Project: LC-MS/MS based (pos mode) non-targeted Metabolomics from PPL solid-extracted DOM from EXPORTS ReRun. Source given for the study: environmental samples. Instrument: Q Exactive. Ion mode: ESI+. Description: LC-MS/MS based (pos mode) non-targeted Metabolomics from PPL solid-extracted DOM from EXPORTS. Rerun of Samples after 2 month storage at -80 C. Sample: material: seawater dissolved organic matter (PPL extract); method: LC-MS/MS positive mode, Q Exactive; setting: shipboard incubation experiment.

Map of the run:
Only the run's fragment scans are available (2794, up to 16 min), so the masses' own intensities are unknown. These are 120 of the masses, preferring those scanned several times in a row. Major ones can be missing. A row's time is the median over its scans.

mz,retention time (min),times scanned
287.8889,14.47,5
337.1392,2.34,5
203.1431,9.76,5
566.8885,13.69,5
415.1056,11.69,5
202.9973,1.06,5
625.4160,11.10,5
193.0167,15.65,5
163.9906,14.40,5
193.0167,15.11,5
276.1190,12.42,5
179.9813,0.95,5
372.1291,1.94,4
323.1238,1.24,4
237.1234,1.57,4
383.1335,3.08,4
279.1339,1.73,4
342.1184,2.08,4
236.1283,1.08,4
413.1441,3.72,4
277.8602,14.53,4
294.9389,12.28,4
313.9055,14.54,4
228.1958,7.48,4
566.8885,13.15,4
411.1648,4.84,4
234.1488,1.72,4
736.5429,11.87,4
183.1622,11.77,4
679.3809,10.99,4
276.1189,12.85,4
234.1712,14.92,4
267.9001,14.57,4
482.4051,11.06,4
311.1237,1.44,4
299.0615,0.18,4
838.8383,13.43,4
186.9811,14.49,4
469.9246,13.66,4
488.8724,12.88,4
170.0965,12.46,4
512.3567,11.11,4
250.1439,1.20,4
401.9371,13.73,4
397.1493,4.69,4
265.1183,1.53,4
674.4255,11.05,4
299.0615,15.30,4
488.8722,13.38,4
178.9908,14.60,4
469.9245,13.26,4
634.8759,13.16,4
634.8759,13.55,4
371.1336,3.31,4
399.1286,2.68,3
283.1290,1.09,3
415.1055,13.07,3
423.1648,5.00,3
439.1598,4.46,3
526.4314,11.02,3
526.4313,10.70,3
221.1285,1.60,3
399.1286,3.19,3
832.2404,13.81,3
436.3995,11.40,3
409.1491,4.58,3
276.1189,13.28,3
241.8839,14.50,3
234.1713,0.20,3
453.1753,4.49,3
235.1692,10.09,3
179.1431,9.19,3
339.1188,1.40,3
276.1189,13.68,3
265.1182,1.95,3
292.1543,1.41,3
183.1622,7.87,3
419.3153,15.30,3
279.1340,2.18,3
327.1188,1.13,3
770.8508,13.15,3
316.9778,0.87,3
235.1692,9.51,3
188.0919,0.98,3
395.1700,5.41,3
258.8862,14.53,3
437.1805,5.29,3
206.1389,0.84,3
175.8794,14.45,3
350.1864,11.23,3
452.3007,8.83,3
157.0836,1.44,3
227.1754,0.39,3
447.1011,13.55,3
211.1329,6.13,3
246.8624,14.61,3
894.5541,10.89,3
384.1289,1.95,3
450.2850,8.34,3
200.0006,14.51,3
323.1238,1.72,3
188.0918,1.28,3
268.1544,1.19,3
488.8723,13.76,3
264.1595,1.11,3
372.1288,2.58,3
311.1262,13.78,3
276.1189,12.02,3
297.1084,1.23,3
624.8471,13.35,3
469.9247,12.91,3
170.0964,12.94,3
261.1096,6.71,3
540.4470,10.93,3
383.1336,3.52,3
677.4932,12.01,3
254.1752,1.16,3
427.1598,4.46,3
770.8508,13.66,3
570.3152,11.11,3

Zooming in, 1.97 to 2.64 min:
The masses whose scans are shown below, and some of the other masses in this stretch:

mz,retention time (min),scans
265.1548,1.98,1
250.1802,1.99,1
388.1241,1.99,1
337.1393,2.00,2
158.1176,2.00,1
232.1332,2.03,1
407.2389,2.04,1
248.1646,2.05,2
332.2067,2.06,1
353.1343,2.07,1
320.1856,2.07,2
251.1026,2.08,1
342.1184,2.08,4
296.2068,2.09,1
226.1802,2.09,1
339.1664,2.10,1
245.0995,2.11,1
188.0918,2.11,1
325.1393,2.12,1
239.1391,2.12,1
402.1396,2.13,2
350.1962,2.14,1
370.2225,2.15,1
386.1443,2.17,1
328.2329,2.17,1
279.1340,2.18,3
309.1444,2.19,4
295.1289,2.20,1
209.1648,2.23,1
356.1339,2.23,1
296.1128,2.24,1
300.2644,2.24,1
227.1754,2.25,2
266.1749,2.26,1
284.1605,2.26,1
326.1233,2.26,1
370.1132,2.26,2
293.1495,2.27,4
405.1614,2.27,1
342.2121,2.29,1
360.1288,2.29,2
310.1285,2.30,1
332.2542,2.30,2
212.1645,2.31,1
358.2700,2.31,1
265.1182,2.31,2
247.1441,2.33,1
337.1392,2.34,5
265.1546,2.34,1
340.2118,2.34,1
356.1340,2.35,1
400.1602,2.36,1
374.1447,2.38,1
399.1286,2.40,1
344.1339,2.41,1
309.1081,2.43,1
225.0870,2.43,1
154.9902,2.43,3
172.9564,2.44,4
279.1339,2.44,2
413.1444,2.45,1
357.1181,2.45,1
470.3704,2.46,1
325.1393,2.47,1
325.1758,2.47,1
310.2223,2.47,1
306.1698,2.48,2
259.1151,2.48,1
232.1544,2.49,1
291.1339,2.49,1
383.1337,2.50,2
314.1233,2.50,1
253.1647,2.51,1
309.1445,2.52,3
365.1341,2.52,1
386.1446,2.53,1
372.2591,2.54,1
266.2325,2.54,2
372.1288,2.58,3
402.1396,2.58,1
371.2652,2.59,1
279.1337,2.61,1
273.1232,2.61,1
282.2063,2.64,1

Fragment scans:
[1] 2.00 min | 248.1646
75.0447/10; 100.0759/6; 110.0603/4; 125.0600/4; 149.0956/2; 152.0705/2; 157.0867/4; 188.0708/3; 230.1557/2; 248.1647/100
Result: Composition C15H22NO2+; not identified further. (p = 1.00).
Peak formulas, by exact mass: 248.1647 C15H22NO2+ (precursor); 152.0705 C8H10NO2+ loss of C7H12; 149.0956 C10H13O+ loss of C5H9NO; 125.0600 C7H9O2+ loss of C8H13N; 110.0603 C6H8NO+ loss of C9H14O; 100.0759 C5H10NO+ loss of C10H12O; 75.0447 C3H7O2+ loss of C12H15N

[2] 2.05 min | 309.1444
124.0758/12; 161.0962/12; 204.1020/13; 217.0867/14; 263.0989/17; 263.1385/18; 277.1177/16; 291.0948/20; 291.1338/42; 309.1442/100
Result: Composition C15H21N2O5+; not identified further. (p = 0.93).
Peak formulas, by exact mass: 309.1442 C15H21N2O5+ (precursor); 291.1338 C15H19N2O4+ loss of H2O; 217.0867 C13H13O3+ loss of C2H8N2O2; 204.1020 C12H14NO2+ loss of C3H7NO3; 161.0962 C11H13O+ loss of C4H8N2O4; 124.0758 C7H10NO+ loss of C8H11NO4

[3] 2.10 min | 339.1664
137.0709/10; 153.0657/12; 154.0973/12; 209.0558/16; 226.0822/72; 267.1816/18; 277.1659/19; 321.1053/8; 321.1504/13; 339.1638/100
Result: Formula candidates: C15H23N4O5+ 0.57. If right, neutral C15H22N4O5, [M+H]+. Under C15H23N4O5+: assigned ions: 277.1659 C14H21N4O2+, 267.1816 C13H23N4O2+, 226.0822 C9H12N3O4+, 209.0558 C9H9N2O4+, 154.0973 C7H12N3O+, 153.0657 C7H9N2O2+, 137.0709 C7H9N2O+.

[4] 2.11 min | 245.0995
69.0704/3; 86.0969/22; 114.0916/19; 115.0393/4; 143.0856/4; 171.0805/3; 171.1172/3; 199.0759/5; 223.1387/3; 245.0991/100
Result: Small ions: 171.1172 C13H15+, 171.0805 C12H11O+, 143.0856 C11H11+, 114.0916 C6H12NO+, 86.0969 C5H12N+, 69.0704 C5H9+.

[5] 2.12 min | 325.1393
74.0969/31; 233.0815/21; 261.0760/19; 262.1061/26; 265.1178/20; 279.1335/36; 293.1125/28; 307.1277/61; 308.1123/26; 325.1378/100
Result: Losses from the precursor: CH2O2 to 279.1335, C2H4O2 to 265.1178. Small ions: 74.0969 C4H12N+.

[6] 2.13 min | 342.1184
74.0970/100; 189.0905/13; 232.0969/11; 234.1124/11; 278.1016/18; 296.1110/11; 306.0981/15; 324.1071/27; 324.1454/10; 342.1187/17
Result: Likely formula C15H19NO8 ([M+H]+, ion C15H20NO8+). (p = 0.72).
Peak formulas, by exact mass: 342.1187 C15H20NO8+ (precursor); 306.0981 C15H16NO6+ loss of 2 H2O; 234.1124 C13H16NO3+ loss of C2H4O5; 232.0969 C13H14NO3+ loss of C2H6O5; 189.0905 C12H13O2+ loss of C3H7NO6; 74.0970 C4H12N+

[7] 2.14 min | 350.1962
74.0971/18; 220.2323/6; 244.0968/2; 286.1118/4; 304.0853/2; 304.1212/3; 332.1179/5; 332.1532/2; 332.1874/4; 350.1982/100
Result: Tentative composition C19H28NO5+. (p = 0.78).
Peak formulas, by exact mass: 350.1982 C19H28NO5+ (precursor); 332.1874 C19H26NO4+ loss of H2O; 74.0971 C4H12N+

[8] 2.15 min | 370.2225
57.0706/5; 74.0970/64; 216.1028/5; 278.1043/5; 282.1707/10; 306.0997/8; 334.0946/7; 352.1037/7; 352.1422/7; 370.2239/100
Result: Tentative composition C19H32NO6+. This scan alone may not settle the call. (p = 0.80).
Peak formulas, by exact mass: 370.2239 C19H32NO6+ (precursor); 282.1707 C15H24NO4+ loss of C4H8O2; 74.0970 C4H12N+; 57.0706 C4H9+

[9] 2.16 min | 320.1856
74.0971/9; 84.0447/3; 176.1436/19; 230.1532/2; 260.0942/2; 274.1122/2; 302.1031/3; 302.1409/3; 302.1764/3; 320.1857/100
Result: Composition C18H26NO4+; not identified further. (p = 0.98).
Peak formulas, by exact mass: 320.1857 C18H26NO4+ (precursor); 302.1764 C18H24NO3+ loss of H2O; 176.1436 C12H18N+ loss of C6H8O4; 84.0447 C4H6NO+; 74.0971 C4H12N+
Candidates for C18H25NO4 [M+H]+, with the chance of each: CC1=CC(C2CCC3N2CCCCC32CC(C)C(=O)O2)OC1=O 0.16; CCCCN1C(=O)C(O)C(C(=O)OCC)C1c1ccc(C)cc1 0.04; something else 0.80

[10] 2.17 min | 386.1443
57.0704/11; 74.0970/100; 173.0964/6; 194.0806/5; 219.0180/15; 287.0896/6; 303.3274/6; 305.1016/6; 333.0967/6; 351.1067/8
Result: Tentative composition C17H24NO9+. This ion alone may not settle the call. (p = 0.83).
Peak formulas, by exact mass: 333.0967 C17H17O7+ loss of 2 H2O + NH3; 173.0964 C12H13O+; 57.0704 C4H9+

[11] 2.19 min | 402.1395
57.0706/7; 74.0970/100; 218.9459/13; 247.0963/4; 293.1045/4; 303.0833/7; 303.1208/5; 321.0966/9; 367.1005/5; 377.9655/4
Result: Tentative composition C17H24NO10+. This ion alone may not settle the call. (p = 0.81).
Peak formulas, by exact mass: 74.0970 C4H12N+; 57.0706 C4H9+

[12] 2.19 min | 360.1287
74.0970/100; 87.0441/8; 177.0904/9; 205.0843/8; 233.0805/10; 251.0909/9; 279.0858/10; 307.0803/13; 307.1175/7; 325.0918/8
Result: Tentative composition C15H22NO9+. (p = 0.80).
Peak formulas, by exact mass: 325.0918 C15H17O8+ loss of H2O + NH3; 233.0805 C13H13O4+; 87.0441 C4H7O2+

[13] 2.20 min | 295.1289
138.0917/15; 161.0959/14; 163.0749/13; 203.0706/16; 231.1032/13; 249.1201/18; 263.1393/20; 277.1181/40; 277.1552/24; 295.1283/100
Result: Tentative composition C14H19N2O5+. (p = 0.88).
Peak formulas, by exact mass: 295.1283 C14H19N2O5+ (precursor); 277.1181 C14H17N2O4+ loss of H2O; 203.0706 C12H11O3+ loss of C2H8N2O2; 163.0749 C10H11O2+ loss of C4H8N2O3; 161.0959 C11H13O+ loss of C3H6N2O4; 138.0917 C8H12NO+ loss of C6H7NO4

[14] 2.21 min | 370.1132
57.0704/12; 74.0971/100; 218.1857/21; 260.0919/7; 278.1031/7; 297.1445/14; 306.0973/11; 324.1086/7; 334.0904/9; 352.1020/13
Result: Tentative composition C16H20NO9+. (p = 0.64).
Peak formulas, by exact mass: 324.1086 C15H18NO7+ loss of CH2O2; 306.0973 C15H16NO6+ loss of CH2O2 + H2O; 278.1031 C14H16NO5+ loss of C2H4O4; 260.0919 C14H14NO4+ loss of C2H6O5; 74.0971 C4H12N+; 57.0704 C4H9+

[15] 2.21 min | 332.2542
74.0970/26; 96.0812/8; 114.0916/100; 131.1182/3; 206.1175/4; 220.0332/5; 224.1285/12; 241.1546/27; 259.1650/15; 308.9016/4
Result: Tentative composition C16H34N3O4+. (p = 0.57).
Peak formulas, by exact mass: 259.1650 C12H23N2O4+ loss of C4H11N; 114.0916 C6H12NO+; 96.0812 C6H10N+; 74.0970 C4H12N+

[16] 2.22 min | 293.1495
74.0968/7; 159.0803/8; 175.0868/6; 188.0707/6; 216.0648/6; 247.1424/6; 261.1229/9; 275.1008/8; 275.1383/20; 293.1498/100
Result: Likely formula C15H20N2O4 ([M+H]+, ion C15H21N2O4+). (p = 0.81).
Peak formulas, by exact mass: 293.1498 C15H21N2O4+ (precursor); 188.0707 C11H10NO2+ loss of C4H11NO2; 175.0868 C10H11N2O+ loss of C5H10O3; 159.0803 C11H11O+ loss of C4H10N2O3; 74.0968 C4H12N+

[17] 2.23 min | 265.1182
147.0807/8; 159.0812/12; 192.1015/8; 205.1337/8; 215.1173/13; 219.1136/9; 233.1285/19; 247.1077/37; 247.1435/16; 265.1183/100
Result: Composition C13H17N2O4+; not identified further. (p = 0.98).
Peak formulas, by exact mass: 265.1183 C13H17N2O4+ (precursor); 247.1077 C13H15N2O3+ loss of H2O; 219.1136 C12H15N2O2+ loss of CH2O2; 192.1015 C11H14NO2+ loss of C2H3NO2; 159.0812 C11H11O+ loss of C2H6N2O3; 147.0807 C10H11O+ loss of C3H6N2O3

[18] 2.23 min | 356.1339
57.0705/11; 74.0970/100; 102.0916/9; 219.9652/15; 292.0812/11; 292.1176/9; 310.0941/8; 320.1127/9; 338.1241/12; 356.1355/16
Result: Composition C16H22NO8+; not identified further. (p = 0.94).
Peak formulas, by exact mass: 356.1355 C16H22NO8+ (precursor); 338.1241 C16H20NO7+ loss of H2O; 320.1127 C16H18NO6+ loss of 2 H2O; 102.0916 C5H12NO+; 74.0970 C4H12N+; 57.0705 C4H9+

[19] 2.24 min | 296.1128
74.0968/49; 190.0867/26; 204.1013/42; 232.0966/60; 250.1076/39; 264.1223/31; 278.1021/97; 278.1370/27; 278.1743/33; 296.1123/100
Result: Likely formula C14H17NO6 ([M+H]+, ion C14H18NO6+). (p = 0.84).
Peak formulas, by exact mass: 296.1123 C14H18NO6+ (precursor); 278.1021 C14H16NO5+ loss of H2O; 250.1076 C13H16NO4+ loss of CH2O2; 232.0966 C13H14NO3+ loss of CH2O2 + H2O; 190.0867 C11H12NO2+ loss of C3H6O4; 74.0968 C4H12N+

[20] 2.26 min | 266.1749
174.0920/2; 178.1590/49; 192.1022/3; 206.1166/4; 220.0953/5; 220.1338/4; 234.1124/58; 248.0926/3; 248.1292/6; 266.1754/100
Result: Composition C15H24NO3+; not identified further.

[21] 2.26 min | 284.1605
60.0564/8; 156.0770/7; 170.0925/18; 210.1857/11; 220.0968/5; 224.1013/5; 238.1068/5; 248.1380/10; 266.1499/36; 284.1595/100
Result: Formula candidates: C13H22N3O4+ 0.88. If right, neutral C13H21N3O4, [M+H]+. Under C13H22N3O4+: fragments: 266.1499 C13H20N3O3+, 220.0968 C12H14NO3+, 170.0925 C7H12N3O2+, 156.0770 C6H10N3O2+. Losses from the precursor: H2O to 266.1499.

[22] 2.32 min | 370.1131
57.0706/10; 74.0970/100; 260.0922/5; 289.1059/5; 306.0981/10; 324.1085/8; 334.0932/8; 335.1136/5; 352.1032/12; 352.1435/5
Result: Tentative composition C16H20NO9+. (p = 0.79).
Peak formulas, by exact mass: 352.1032 C16H18NO8+ loss of H2O; 334.0932 C16H16NO7+ loss of 2 H2O; 324.1085 C15H18NO7+ loss of CH2O2; 306.0981 C15H16NO6+ loss of CH2O2 + H2O; 260.0922 C14H14NO4+ loss of C2H6O5; 74.0970 C4H12N+; 57.0706 C4H9+

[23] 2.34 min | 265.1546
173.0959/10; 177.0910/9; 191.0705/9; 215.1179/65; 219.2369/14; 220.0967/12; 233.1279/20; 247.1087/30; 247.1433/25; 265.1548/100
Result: Composition C14H21N2O3+; not identified further. (p = 0.98).
Peak formulas, by exact mass: 265.1548 C14H21N2O3+ (precursor); 220.0967 C12H14NO3+ loss of C2H7N; 215.1179 C13H15N2O+; 191.0705 C11H11O3+ loss of C3H10N2; 177.0910 C11H13O2+ loss of C3H8N2O; 173.0959 C12H13O+ loss of C2H8N2O2

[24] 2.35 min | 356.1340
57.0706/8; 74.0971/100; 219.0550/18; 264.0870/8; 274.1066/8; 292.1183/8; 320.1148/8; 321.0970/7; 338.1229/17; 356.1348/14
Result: Composition C16H22NO8+; not identified further. (p = 0.94).
Peak formulas, by exact mass: 356.1348 C16H22NO8+ (precursor); 321.0970 C16H17O7+ loss of H2O + NH3; 292.1183 C15H18NO5+ loss of CH2O2 + H2O; 264.0870 C13H14NO5+ loss of C3H8O3; 74.0971 C4H12N+; 57.0706 C4H9+

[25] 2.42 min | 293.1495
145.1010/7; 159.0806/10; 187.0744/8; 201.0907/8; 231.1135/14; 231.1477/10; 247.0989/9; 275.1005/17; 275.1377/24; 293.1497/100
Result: Tentative composition C15H21N2O4+. (p = 0.79).
Peak formulas, by exact mass: 293.1497 C15H21N2O4+ (precursor); 231.1135 C13H15N2O2+ loss of C2H6O2; 201.0907 C13H13O2+ loss of C2H8N2O2; 159.0806 C11H11O+ loss of C4H10N2O3; 145.1010 C11H13+ loss of C4H8N2O4

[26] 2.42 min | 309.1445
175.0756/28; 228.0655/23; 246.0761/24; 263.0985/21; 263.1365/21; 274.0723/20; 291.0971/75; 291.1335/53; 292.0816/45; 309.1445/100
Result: Composition C15H21N2O5+; not identified further. This scan alone may not settle the call. (p = 0.96).
Peak formulas, by exact mass: 309.1445 C15H21N2O5+ (precursor); 246.0761 C13H12NO4+; 228.0655 C13H10NO3+; 175.0756 C11H11O2+ loss of C4H10N2O3

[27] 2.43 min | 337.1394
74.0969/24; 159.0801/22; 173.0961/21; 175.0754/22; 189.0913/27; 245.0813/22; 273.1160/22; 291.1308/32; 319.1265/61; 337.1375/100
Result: Small ions: 173.0961 C12H13O+, 74.0969 C4H12N+.

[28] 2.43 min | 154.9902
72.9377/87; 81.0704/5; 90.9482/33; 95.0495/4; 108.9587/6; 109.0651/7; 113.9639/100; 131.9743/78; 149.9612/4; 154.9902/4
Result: Reads as inorganic or metal-containing ion. (p = 0.80)

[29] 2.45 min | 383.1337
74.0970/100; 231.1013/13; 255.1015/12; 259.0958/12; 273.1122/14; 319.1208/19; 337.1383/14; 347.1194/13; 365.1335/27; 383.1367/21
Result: Likely formula C18H22O9 ([M+H]+, ion C18H23O9+).

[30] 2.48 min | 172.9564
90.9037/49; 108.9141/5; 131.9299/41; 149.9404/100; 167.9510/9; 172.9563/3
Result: Reads as inorganic or metal-containing ion. (p = 0.80)

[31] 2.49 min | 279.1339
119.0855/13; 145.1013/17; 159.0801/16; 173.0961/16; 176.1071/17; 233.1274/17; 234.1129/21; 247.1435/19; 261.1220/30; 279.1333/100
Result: Tentative composition C14H19N2O4+. This scan alone may not settle the call. (p = 0.79).
Peak formulas, by exact mass: 279.1333 C14H19N2O4+ (precursor); 234.1129 C13H16NO3+ loss of CH3NO; 176.1071 C11H14NO+ loss of C3H5NO3; 173.0961 C12H13O+ loss of C2H6N2O3; 159.0801 C11H11O+ loss of C3H8N2O3; 145.1013 C11H13+ loss of C3H6N2O4; 119.0855 C9H11+ loss of C5H8N2O4

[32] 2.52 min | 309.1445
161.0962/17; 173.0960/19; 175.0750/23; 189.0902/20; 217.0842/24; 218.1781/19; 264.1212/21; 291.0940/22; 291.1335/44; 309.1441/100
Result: Composition C15H21N2O5+; not identified further. This scan alone may not settle the call. (p = 0.97).
Peak formulas, by exact mass: 309.1441 C15H21N2O5+ (precursor); 175.0750 C11H11O2+ loss of C4H10N2O3; 173.0960 C12H13O+ loss of C3H8N2O4; 161.0962 C11H13O+ loss of C4H8N2O4

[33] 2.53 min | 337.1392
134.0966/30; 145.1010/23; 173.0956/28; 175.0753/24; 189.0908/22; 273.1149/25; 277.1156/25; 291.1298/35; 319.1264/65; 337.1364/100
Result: Reads as metal adduct ion. (p = 0.53)

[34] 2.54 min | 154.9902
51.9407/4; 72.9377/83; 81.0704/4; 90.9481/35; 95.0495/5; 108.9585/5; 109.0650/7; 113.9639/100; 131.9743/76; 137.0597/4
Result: Reads as inorganic or metal-containing ion. (p = 0.80)

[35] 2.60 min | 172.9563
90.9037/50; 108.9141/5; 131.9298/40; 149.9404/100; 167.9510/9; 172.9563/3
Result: Reads as inorganic or metal-containing ion. (p = 0.80)

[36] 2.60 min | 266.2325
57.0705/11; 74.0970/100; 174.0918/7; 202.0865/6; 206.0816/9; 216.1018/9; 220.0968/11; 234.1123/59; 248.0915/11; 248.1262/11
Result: Tentative composition C13H32NO4+. This spectrum alone may not be enough to confirm it. (p = 0.72).
Peak formulas, by exact mass: 57.0705 C4H9+

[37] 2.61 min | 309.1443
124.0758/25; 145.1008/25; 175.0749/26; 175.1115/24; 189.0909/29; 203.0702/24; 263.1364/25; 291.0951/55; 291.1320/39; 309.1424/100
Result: Small ions: 124.0758 C7H10NO+.

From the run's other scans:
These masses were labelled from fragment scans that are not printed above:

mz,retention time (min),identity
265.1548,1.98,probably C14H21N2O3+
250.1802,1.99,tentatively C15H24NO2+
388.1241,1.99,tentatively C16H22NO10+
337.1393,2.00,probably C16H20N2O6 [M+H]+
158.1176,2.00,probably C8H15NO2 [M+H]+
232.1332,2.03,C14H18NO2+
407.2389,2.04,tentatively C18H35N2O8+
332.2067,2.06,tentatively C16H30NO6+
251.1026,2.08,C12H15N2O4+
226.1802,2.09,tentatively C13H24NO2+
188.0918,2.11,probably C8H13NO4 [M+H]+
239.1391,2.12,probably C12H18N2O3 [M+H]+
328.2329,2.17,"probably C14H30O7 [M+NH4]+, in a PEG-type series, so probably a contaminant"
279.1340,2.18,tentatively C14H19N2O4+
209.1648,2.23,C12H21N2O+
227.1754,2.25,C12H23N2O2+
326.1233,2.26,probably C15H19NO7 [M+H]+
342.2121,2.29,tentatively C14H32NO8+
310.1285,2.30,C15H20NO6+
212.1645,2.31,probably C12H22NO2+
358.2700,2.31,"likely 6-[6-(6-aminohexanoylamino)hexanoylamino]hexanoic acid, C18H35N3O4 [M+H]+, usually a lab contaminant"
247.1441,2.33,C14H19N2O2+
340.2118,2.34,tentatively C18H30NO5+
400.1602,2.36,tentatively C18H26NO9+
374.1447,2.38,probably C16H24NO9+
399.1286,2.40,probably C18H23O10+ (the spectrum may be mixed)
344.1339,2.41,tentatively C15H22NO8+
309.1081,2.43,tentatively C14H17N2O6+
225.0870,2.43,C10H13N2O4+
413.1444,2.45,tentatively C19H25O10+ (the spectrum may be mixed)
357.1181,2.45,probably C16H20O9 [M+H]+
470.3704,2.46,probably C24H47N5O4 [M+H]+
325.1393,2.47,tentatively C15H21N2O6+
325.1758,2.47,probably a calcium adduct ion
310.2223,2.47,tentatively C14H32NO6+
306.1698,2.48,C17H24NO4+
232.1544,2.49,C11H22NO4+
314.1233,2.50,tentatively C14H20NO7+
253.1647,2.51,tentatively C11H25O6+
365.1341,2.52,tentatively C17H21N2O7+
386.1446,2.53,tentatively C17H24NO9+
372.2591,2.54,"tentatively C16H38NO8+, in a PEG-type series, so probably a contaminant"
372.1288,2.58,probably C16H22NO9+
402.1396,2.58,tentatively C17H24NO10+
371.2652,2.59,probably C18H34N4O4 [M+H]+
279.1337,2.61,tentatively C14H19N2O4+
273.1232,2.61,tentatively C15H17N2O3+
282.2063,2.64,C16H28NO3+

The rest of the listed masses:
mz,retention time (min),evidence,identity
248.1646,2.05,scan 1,C15H22NO2+
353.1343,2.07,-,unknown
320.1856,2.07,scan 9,C18H26NO4+
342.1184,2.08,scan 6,probably C15H19NO8 [M+H]+
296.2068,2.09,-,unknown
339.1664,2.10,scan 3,unknown
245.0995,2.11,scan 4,unknown
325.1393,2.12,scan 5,unknown
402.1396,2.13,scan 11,tentatively C17H24NO10+
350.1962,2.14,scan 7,tentatively C19H28NO5+
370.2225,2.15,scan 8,tentatively C19H32NO6+
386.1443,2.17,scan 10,tentatively C17H24NO9+
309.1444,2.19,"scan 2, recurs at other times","C15H21N2O5+ (perhaps background, or a peak's tail)"
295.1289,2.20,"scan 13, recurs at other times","tentatively C14H19N2O5+ (perhaps background, or a peak's tail)"
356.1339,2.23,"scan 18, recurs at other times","C16H22NO8+ (perhaps background, or a peak's tail)"
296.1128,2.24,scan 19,probably C14H17NO6 [M+H]+
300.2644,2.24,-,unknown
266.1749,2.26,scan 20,probably C15H24NO3+
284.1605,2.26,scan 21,unknown
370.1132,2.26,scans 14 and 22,tentatively C16H20NO9+
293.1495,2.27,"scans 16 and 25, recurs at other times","probably C15H20N2O4 [M+H]+ (perhaps background, or a peak's tail)"
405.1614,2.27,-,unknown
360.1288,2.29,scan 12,tentatively C15H22NO9+
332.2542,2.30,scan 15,tentatively C16H34N3O4+
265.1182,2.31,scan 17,C13H17N2O4+
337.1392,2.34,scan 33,probably a metal adduct ion
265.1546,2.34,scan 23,C14H21N2O3+
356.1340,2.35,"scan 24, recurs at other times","C16H22NO8+ (perhaps background, or a peak's tail)"
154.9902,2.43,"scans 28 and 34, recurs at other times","probably an inorganic or metal-containing ion (perhaps background, or a peak's tail)"
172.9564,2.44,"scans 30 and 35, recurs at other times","probably an inorganic or metal-containing ion (perhaps background, or a peak's tail)"
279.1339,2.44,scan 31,tentatively C14H19N2O4+
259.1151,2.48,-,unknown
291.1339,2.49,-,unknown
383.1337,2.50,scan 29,probably C18H22O9 [M+H]+
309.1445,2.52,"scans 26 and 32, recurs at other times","probably C15H21N2O5+ (perhaps background, or a peak's tail)"
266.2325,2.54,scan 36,tentatively C13H32NO4+